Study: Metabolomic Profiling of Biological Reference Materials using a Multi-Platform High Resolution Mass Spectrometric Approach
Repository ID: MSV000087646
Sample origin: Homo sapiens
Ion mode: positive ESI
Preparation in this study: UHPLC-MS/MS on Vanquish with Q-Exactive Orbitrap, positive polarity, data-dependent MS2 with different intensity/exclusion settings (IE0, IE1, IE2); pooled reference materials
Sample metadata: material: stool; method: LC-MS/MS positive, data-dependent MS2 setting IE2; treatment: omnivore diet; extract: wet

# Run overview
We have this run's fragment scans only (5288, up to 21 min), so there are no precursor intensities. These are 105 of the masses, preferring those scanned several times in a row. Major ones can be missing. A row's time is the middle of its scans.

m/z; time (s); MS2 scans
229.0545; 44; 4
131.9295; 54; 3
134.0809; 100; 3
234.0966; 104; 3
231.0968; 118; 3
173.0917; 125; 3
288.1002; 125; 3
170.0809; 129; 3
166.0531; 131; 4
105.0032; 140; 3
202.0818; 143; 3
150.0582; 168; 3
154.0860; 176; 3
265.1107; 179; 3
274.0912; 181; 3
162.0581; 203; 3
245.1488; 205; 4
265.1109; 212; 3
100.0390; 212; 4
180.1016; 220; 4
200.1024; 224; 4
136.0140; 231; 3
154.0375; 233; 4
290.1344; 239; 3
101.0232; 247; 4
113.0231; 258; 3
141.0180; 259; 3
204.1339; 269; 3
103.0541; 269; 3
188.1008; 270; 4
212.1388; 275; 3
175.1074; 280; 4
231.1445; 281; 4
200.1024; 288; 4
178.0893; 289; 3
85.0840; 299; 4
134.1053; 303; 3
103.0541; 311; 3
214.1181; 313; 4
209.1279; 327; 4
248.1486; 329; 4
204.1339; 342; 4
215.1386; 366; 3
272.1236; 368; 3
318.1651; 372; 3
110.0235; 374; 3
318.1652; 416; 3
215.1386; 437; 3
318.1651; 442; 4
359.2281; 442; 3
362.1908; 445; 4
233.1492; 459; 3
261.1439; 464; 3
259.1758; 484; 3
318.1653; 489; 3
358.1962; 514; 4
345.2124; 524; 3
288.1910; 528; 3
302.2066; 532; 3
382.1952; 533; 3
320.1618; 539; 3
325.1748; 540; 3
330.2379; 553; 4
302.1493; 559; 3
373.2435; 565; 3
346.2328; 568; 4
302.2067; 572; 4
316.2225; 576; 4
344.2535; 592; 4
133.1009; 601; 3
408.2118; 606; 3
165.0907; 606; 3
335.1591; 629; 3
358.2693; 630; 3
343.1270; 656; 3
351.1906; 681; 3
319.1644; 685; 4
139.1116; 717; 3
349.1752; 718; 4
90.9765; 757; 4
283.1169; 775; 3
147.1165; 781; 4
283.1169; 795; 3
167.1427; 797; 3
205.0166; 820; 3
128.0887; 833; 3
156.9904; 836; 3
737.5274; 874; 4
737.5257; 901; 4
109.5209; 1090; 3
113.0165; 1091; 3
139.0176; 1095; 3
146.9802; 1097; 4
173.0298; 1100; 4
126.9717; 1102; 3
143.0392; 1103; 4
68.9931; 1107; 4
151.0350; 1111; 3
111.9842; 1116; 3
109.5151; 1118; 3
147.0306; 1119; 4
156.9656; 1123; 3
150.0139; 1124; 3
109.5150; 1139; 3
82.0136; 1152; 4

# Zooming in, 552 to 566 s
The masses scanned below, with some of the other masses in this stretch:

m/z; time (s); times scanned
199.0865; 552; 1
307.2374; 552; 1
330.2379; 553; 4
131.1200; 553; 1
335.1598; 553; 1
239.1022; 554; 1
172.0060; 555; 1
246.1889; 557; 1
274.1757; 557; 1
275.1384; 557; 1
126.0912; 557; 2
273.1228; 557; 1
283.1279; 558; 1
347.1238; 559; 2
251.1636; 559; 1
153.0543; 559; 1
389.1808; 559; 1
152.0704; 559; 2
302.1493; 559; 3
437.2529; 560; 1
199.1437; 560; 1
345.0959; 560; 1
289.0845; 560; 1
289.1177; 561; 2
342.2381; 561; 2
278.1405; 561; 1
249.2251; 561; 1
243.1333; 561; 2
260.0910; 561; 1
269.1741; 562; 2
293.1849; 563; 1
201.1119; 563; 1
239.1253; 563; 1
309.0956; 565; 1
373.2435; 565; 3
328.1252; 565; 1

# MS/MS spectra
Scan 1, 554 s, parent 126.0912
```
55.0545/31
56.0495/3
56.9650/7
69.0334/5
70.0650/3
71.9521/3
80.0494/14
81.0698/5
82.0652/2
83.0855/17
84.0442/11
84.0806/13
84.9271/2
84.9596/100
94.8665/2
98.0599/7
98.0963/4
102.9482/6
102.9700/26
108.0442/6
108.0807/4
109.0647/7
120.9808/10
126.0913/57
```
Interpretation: Ion formula C7H12NO+; adduct and structure open.

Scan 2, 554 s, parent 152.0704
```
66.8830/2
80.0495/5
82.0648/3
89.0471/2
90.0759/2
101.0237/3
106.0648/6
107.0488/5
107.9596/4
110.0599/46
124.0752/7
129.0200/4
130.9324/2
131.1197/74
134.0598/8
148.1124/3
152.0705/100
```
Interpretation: C8H10NO2+; most likely C8H9NO2 as [M+H]+. No structure assigned.

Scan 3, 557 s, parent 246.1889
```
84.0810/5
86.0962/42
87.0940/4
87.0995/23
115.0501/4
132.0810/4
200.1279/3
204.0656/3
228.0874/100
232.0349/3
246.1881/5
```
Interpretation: Best ion formula, uncertain: C12H25N2O3+. What was isolated is the M+1 isotope of that ion.

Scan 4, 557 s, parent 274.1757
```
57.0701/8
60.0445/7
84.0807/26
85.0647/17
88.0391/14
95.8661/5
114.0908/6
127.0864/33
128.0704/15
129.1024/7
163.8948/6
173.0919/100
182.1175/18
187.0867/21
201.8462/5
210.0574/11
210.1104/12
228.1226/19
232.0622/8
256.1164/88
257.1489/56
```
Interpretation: Ion formula C12H24N3O4+; adduct and structure open.
Annotated peaks: 57.0701 = C4H9+; 60.0445 = C2H6NO+; 84.0807 = C5H10N+ loss of C7H14N2O4; 85.0647 = C5H9O+ loss of C7H15N3O3; 88.0391 = C3H6NO2+ loss of C9H18N2O2; 114.0908 = C6H12NO+ loss of C6H12N2O3; 127.0864 = C6H11N2O+ loss of C6H13NO3; 128.0704 = C6H10NO2+ loss of C6H14N2O2; 129.1024 = C6H13N2O+ loss of C6H11NO3; 173.0919 = C7H13N2O3+ loss of C5H11NO; 182.1175 = C10H16NO2+ loss of C2H8N2O2; 228.1226 = C11H18NO4+ loss of CH6N2; 257.1489 = C12H21N2O4+ loss of NH3

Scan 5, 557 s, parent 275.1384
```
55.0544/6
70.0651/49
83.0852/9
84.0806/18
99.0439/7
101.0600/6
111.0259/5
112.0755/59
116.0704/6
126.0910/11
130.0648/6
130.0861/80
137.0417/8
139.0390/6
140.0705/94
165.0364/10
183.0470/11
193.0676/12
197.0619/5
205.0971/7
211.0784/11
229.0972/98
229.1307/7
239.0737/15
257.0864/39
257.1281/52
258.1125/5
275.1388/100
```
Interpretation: Best ion formula, uncertain: C15H19N2O3+.
Annotated peaks: 55.0544 = C4H7+; 70.0651 = C4H8N+; 83.0852 = C6H11+ loss of C9H8N2O3; 84.0806 = C5H10N+ loss of C10H9NO3; 99.0439 = C5H7O2+ loss of C10H12N2O; 101.0600 = C5H9O2+ loss of C10H10N2O; 112.0755 = C6H10NO+ loss of C9H9NO2; 116.0704 = C5H10NO2+ loss of C10H9NO; 126.0910 = C7H12NO+ loss of C8H7NO2; 130.0648 = C9H8N+ loss of C6H11NO3; 130.0861 = C6H12NO2+ loss of C9H7NO; 139.0390 = C7H7O3+ loss of C8H12N2; 140.0705 = C7H10NO2+ loss of C8H9NO; 205.0971 = C11H13N2O2+ loss of C4H6O; 229.0972 = C13H13N2O2+ loss of C2H6O; 257.1281 = C15H17N2O2+ loss of H2O; 258.1125 = C15H16NO3+ loss of NH3; 275.1388 = precursor

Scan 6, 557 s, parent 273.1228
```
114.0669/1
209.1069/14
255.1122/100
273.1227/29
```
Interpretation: C15H17N2O3+; most likely C15H16N2O3 as [M+H]+. No structure assigned.
Ranked candidates for C15H16N2O3 [M+H]+: 0.47 2-morpholin-4-yl-5-pyrrol-1-ylbenzoic acid, O=C(O)c1cc(-n2cccc2)ccc1N1CCOCC1; 0.53 other
Annotated peaks: 209.1069 = C14H13N2+ loss of CH2O2 + H2O; 255.1122 = C15H15N2O2+ loss of H2O; 273.1227 = precursor

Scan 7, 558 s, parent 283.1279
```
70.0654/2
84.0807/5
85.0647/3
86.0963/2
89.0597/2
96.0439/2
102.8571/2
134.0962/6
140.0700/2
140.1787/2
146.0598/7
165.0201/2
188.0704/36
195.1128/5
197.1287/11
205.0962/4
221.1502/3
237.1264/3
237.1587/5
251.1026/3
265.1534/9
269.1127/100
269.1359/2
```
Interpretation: Best ion formula, uncertain: C13H19N2O5+. This ion alone may not settle the call.
Annotated peaks: 84.0807 = C5H10N+ loss of C8H9NO5; 134.0962 = C9H12N+ loss of C4H7NO5; 146.0598 = C9H8NO+ loss of C4H11NO4; 188.0704 = C11H10NO2+; 195.1128 = C10H15N2O2+ loss of C3H4O3; 197.1287 = C10H17N2O2+ loss of C3H2O3; 205.0962 = C11H13N2O2+ loss of C2H6O3; 269.1127 = C12H17N2O5+ loss of CH2

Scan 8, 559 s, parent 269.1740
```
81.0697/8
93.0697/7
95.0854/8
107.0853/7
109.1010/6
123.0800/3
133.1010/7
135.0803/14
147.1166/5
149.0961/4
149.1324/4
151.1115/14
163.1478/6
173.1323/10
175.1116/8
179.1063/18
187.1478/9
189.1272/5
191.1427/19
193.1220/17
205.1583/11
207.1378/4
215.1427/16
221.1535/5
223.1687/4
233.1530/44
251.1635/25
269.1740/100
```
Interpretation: C15H25O4+; most likely C15H24O4 as [M+H]+. No structure assigned.
Ranked candidates for C15H24O4 [M+H]+: 0.10 Deoxydihydro-artemisinin, CC1CCC2C(C)C(O)OC3OC4(C)CCC1C32O4; 0.03 CC1CCC2C(C)COC3OC4(C)CCC1C32OO4; 0.87 other
Annotated peaks: 81.0697 = C6H9+ loss of C9H16O4; 93.0697 = C7H9+ loss of C8H16O4; 95.0854 = C7H11+ loss of C8H14O4; 107.0853 = C8H11+ loss of C7H14O4; 109.1010 = C8H13+ loss of C7H12O4; 123.0800 = C8H11O+ loss of C7H14O3; 133.1010 = C10H13+ loss of C5H12O4; 135.0803 = C9H11O+ loss of C6H14O3; 147.1166 = C11H15+ loss of C4H10O4; 149.0961 = C10H13O+ loss of C5H12O3; 149.1324 = C11H17+ loss of C4H8O4; 151.1115 = C10H15O+ loss of C5H10O3; 163.1478 = C12H19+ loss of C3H6O4; 173.1323 = C13H17+; 175.1116 = C12H15O+; 179.1063 = C11H15O2+ loss of C4H10O2; 187.1478 = C14H19+; 189.1272 = C13H17O+; 191.1427 = C13H19O+ loss of C2H6O3; 193.1220 = C12H17O2+ loss of C3H8O2; 205.1583 = C14H21O+ loss of CH2O2 + H2O; 207.1378 = C13H19O2+ loss of C2H6O2; 215.1427 = C15H19O+ loss of 3 H2O; 221.1535 = C14H21O2+ loss of CH4O2; 223.1687 = C14H23O2+ loss of CH2O2; 233.1530 = C15H21O2+ loss of 2 H2O; 251.1635 = C15H23O3+ loss of H2O; 269.1740 = precursor

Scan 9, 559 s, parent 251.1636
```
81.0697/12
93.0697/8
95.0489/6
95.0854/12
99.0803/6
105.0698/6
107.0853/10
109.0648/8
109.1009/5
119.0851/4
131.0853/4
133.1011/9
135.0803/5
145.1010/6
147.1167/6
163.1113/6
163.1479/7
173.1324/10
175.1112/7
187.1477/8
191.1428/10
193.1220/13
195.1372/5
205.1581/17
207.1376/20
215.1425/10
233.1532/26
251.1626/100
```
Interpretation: Comes out with scan 8, and together they fit one molecule, C15H24O4, as [M+H]+ there and [M+H-H2O]+ here. The ion is then C15H23O3+.
Annotated peaks: 81.0697 = C6H9+ loss of C9H14O3; 93.0697 = C7H9+ loss of C8H14O3; 95.0489 = C6H7O+ loss of C9H16O2; 95.0854 = C7H11+ loss of C8H12O3; 99.0803 = C6H11O+ loss of C9H12O2; 105.0698 = C8H9+ loss of C7H14O3; 107.0853 = C8H11+ loss of C7H12O3; 109.0648 = C7H9O+ loss of C8H14O2; 109.1009 = C8H13+ loss of C7H10O3; 119.0851 = C9H11+ loss of C6H12O3; 131.0853 = C10H11+ loss of C5H12O3; 133.1011 = C10H13+ loss of C5H10O3; 135.0803 = C9H11O+ loss of C6H12O2; 145.1010 = C11H13+ loss of C4H10O3; 147.1167 = C11H15+ loss of C4H8O3; 163.1113 = C11H15O+ loss of C4H8O2; 163.1479 = C12H19+ loss of C3H4O3; 173.1324 = C13H17+ loss of C2H6O3; 175.1112 = C12H15O+ loss of C3H8O2; 187.1477 = C14H19+ loss of CH2O2 + H2O; 191.1428 = C13H19O+ loss of C2H4O2; 193.1220 = C12H17O2+ loss of C3H6O; 195.1372 = C12H19O2+ loss of C3H4O; 205.1581 = C14H21O+ loss of CH2O2; 207.1376 = C13H19O2+ loss of C2H4O; 215.1425 = C15H19O+ loss of 2 H2O; 233.1532 = C15H21O2+ loss of H2O; 251.1626 = precursor

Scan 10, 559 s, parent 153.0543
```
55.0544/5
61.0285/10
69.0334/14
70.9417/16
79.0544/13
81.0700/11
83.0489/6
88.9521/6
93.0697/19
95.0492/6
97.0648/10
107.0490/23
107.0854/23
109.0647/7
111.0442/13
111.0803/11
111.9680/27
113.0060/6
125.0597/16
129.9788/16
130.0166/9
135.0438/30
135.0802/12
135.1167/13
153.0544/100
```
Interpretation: Ion formula C8H9O3+; adduct and structure open.
Annotated peaks: 55.0544 = C4H7+ loss of C4H2O3; 61.0285 = C2H5O2+ loss of C6H4O; 69.0334 = C4H5O+ loss of C4H4O2; 79.0544 = C6H7+ loss of C2H2O3; 81.0700 = C6H9+ loss of C2O3; 83.0489 = C5H7O+ loss of C3H2O2; 95.0492 = C6H7O+ loss of C2H2O2; 97.0648 = C6H9O+ loss of C2O2; 107.0490 = C7H7O+ loss of CH2O2; 109.0647 = C7H9O+ loss of CO2; 111.0442 = C6H7O2+ loss of C2H2O; 125.0597 = C7H9O2+ loss of CO; 135.0438 = C8H7O2+ loss of H2O; 153.0544 = precursor

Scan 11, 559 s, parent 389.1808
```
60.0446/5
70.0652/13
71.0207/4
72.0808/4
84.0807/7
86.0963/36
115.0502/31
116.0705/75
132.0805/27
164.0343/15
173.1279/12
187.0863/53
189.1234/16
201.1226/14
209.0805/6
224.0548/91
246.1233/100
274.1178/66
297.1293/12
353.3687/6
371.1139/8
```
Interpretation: [M+H]+ of C19H24N4O5; a weak lead is CC(C)C(NC(=O)N1CC(=O)Nc2ccccc21)C(=O)N1CCCC1C(=O)O or something close to it.
Annotated peaks: 60.0446 = C2H6NO+; 70.0652 = C4H8N+; 72.0808 = C4H10N+; 84.0807 = C5H10N+; 86.0963 = C5H12N+; 115.0502 = C4H7N2O2+; 116.0705 = C5H10NO2+; 132.0805 = C9H10N+; 164.0343 = C8H6NO3+; 173.1279 = C8H17N2O2+; 187.0863 = C11H11N2O+; 189.1234 = C8H17N2O3+; 201.1226 = C9H17N2O3+ loss of C10H8N2O2; 209.0805 = C11H13O4+ loss of C8H12N4O; 224.0548 = C10H10NO5+ loss of C9H15N3; 246.1233 = C13H16N3O2+ loss of C6H9NO3; 274.1178 = C14H16N3O3+ loss of C5H9NO2

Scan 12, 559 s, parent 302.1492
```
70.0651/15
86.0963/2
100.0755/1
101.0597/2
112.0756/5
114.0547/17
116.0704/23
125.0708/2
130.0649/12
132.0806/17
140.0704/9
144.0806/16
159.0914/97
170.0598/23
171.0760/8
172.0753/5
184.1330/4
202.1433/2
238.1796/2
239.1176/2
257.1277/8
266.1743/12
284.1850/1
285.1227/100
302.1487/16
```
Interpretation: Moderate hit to trp-pro, NC(Cc1c[nH]c2ccccc12)C(=O)N1CCCC1C(=O)O; C16H19N3O3 as [M+H]+. The formula is firmer than the structure.
Annotated peaks: 132.0806 = C9H10N+ loss of C7H10N2O3; 144.0806 = C10H10N+ loss of C6H10N2O3; 159.0914 = C10H11N2+ loss of C6H9NO3; 170.0598 = C11H8NO+ loss of C5H12N2O2; 257.1277 = C15H17N2O2+ loss of CH3NO; 285.1227 = C16H17N2O3+ loss of NH3; 302.1487 = precursor

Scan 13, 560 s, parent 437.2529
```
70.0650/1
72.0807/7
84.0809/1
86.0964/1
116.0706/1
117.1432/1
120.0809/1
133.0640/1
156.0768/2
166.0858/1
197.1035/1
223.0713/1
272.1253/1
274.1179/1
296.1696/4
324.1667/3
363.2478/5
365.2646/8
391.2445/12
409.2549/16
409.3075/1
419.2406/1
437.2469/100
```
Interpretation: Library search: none. No formula scored well. Fragments with one fitting formula: 156.0768 C6H10N3O2+, 86.0964 C5H12N+, 72.0807 C4H10N+.

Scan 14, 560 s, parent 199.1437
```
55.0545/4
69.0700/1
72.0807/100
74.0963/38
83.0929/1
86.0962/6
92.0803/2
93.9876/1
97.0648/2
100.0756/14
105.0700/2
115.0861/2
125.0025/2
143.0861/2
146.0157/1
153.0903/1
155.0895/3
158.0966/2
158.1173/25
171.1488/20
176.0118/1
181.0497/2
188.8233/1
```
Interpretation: Ion formula C10H19N2O2+; adduct and structure open.
Ranked candidates: 0.18 3,6-Diisopropylpiperazine-2,5-dione, CC(C)C1NC(=O)C(C(C)C)NC1=O as [M+H]+; 0.04 3-propan-2-yl-6-propylpiperazine-2,5-dione, CCCC1NC(=O)C(C(C)C)NC1=O as [M+H]+; 0.04 Valylvaline, CC(C)C(N)C(=O)NC(C(=O)O)C(C)C as [M+H-H2O]+; 0.74 other
Annotated peaks: 72.0807 = C4H10N+ loss of C6H9NO2; 74.0963 = C4H12N+ loss of C6H7NO2; 86.0962 = C5H12N+ loss of C5H7NO2; 100.0756 = C5H10NO+ loss of C5H9NO; 158.1173 = C8H16NO2+ loss of C2H3N; 171.1488 = C9H19N2O+ loss of CO

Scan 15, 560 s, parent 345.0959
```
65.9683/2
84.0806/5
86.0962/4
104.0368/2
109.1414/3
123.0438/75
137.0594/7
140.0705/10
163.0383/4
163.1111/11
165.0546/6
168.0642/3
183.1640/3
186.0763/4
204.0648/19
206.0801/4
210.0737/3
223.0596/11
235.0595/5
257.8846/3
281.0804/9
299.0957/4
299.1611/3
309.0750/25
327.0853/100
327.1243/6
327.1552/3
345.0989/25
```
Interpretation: C18H17O7+; most likely C18H16O7 as [M+H]+. No structure assigned.
Annotated peaks: 123.0438 = C7H7O2+; 137.0594 = C8H9O2+; 165.0546 = C9H9O3+ loss of C9H8O4; 223.0596 = C11H11O5+ loss of C7H6O2; 235.0595 = C12H11O5+ loss of C6H6O2; 281.0804 = C17H13O4+ loss of CH2O2 + H2O; 309.0750 = C18H13O5+ loss of 2 H2O; 327.0853 = C18H15O6+ loss of H2O; 345.0989 = precursor

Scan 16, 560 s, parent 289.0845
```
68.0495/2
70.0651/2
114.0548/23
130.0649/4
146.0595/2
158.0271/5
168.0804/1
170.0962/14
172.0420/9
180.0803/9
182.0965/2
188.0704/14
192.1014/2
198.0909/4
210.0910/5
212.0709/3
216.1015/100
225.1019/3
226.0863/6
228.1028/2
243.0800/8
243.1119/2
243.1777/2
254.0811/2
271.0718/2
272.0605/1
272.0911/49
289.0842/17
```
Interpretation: Probably not a sample metabolite as such: calcium adduct ion, CaC13H17N2O3+.

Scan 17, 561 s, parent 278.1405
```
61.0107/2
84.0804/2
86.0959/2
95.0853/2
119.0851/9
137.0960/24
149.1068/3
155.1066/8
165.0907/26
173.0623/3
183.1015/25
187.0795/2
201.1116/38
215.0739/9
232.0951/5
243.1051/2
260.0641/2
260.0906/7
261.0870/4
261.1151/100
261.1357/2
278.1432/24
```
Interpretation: C12H24NO4S+; most likely C12H20O4S as [M+NH4]+. No structure assigned.
Annotated peaks: 119.0851 = C9H11+; 137.0960 = C9H13O+; 155.1066 = C9H15O2+ loss of C3H9NO2S; 165.0907 = C10H13O2+; 183.1015 = C10H15O3+; 201.1116 = C10H17O4+ loss of C2H7NS; 215.0739 = C10H15O3S+; 261.1151 = C12H21O4S+ loss of NH3; 278.1432 = precursor

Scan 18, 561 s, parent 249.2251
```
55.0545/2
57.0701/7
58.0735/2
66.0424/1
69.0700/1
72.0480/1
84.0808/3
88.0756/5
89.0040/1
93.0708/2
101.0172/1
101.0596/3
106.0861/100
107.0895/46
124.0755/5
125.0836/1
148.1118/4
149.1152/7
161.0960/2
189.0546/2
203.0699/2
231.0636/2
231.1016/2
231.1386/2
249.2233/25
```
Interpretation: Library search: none. No formula scored well.

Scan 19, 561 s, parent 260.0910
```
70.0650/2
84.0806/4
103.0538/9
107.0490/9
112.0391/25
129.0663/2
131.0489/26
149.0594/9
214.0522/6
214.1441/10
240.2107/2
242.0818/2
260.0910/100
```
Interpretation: Ion formula C14H14NO4+; adduct and structure open.
Annotated peaks: 70.0650 = C4H8N+ loss of C10H6O4; 103.0538 = C8H7+ loss of C6H7NO4; 107.0490 = C7H7O+ loss of C7H7NO3; 112.0391 = C5H6NO2+ loss of C9H8O2; 131.0489 = C9H7O+ loss of C5H7NO3; 149.0594 = C9H9O2+ loss of C5H5NO2; 242.0818 = C14H12NO3+ loss of H2O; 260.0910 = precursor

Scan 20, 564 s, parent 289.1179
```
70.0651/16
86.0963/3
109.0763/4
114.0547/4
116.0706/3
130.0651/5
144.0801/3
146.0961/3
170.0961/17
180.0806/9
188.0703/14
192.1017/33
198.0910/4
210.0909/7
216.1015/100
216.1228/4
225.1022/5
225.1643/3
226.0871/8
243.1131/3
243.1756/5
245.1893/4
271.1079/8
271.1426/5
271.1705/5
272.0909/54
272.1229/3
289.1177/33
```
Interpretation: C15H17N2O4+; most likely C15H16N2O4 as [M+H]+. No structure assigned.
Ranked candidates for C15H16N2O4 [M+H]+: 0.44 O=C(O)CCC1NC(C(=O)O)Cc2c1[nH]c1ccccc21; 0.03 O=C(O)CCC1(C(=O)O)NCCc2c1[nH]c1ccccc21; 0.53 other
Annotated peaks: 70.0651 = C4H8N+; 109.0763 = C6H9N2+ loss of C9H8O4; 114.0547 = C5H8NO2+ loss of C10H9NO2; 130.0651 = C9H8N+ loss of C6H9NO4; 170.0961 = C12H12N+ loss of C3H5NO4; 180.0806 = C13H10N+ loss of C2H7NO4; 188.0703 = C11H10NO2+ loss of C4H7NO2; 192.1017 = C11H14NO2+ loss of C4H3NO2; 210.0909 = C14H12NO+ loss of CH5NO3; 216.1015 = C13H14NO2+ loss of C2H3NO2; 225.1022 = C14H13N2O+ loss of CH2O2 + H2O; 271.1079 = C15H15N2O3+ loss of H2O; 272.0909 = C15H14NO4+ loss of NH3; 289.1177 = precursor

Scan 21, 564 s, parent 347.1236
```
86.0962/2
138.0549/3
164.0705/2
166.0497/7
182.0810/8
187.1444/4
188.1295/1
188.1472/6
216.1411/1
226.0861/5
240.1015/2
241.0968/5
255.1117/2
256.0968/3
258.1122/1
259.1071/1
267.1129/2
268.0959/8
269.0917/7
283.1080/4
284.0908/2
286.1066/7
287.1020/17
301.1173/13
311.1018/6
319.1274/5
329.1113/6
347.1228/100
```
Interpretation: C17H19N2O6+; most likely C17H18N2O6 as [M+H]+. No structure assigned.
Annotated peaks: 86.0962 = C5H12N+; 138.0549 = C7H8NO2+; 164.0705 = C9H10NO2+ loss of C8H9NO4; 166.0497 = C8H8NO3+ loss of C9H11NO3; 182.0810 = C9H12NO3+ loss of C8H7NO3; 226.0861 = C14H12NO2+ loss of C3H7NO4; 240.1015 = C15H14NO2+ loss of C2H5NO4; 241.0968 = C14H13N2O2+ loss of C3H6O4; 255.1117 = C15H15N2O2+ loss of C2H4O4; 256.0968 = C15H14NO3+ loss of C2H5NO3; 258.1122 = C15H16NO3+ loss of C2H3NO3; 259.1071 = C14H15N2O3+ loss of C3H4O3; 267.1129 = C16H15N2O2+ loss of CH4O4; 268.0959 = C16H14NO3+ loss of CH5NO3; 269.0917 = C15H13N2O3+ loss of C2H6O3; 283.1080 = C16H15N2O3+ loss of CH2O2 + H2O; 284.0908 = C16H14NO4+ loss of CH5NO2; 286.1066 = C16H16NO4+ loss of CH3NO2; 287.1020 = C15H15N2O4+ loss of C2H4O2; 301.1173 = C16H17N2O4+ loss of CH2O2; 311.1018 = C17H15N2O4+ loss of 2 H2O; 319.1274 = C16H19N2O5+ loss of CO; 347.1228 = precursor

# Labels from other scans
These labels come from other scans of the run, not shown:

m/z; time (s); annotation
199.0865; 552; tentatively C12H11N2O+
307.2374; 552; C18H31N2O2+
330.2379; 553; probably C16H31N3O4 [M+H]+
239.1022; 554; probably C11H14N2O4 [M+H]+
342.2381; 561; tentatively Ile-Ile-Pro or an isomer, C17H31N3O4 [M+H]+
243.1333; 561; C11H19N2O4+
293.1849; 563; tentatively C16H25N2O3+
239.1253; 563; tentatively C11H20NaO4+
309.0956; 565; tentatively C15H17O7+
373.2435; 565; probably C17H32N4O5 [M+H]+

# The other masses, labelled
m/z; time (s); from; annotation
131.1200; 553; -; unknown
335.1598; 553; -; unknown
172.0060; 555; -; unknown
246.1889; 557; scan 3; perhaps an isotope peak of C12H25N2O3+
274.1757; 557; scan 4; C12H24N3O4+
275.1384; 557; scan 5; tentatively C15H19N2O3+
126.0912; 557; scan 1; probably C7H12NO+
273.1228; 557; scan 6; probably C15H16N2O3 [M+H]+
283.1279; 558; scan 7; tentatively C13H19N2O5+
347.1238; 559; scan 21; probably C17H18N2O6 [M+H]+
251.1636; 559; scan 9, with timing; probably [M+H-H2O]+ of the molecule that gives 269.1741 (C15H24O4)
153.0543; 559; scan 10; C8H9O3+
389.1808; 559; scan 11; tentatively CC(C)C(NC(=O)N1CC(=O)Nc2ccccc21)C(=O)N1CCCC1C(=O)O or an isomer, C19H24N4O5 [M+H]+
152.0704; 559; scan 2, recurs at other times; probably C8H9NO2 [M+H]+ (perhaps background, or a peak's tail)
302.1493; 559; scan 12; tentatively trp-pro or an isomer, C16H19N3O3 [M+H]+
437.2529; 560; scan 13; unknown
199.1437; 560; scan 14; C10H19N2O2+
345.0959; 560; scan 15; probably C18H16O7 [M+H]+
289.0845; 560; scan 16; probably a calcium adduct ion
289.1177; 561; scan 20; probably C15H16N2O4 [M+H]+
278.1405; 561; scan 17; probably C12H20O4S [M+NH4]+
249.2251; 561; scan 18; unknown
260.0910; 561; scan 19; C14H14NO4+
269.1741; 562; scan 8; probably C15H24O4 [M+H]+
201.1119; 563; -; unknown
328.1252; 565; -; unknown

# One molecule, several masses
- At 562 s, 2 masses probably come from one molecule, C15H24O4: 269.1741 [M+H]+ and 251.1636 [M+H-H2O]+.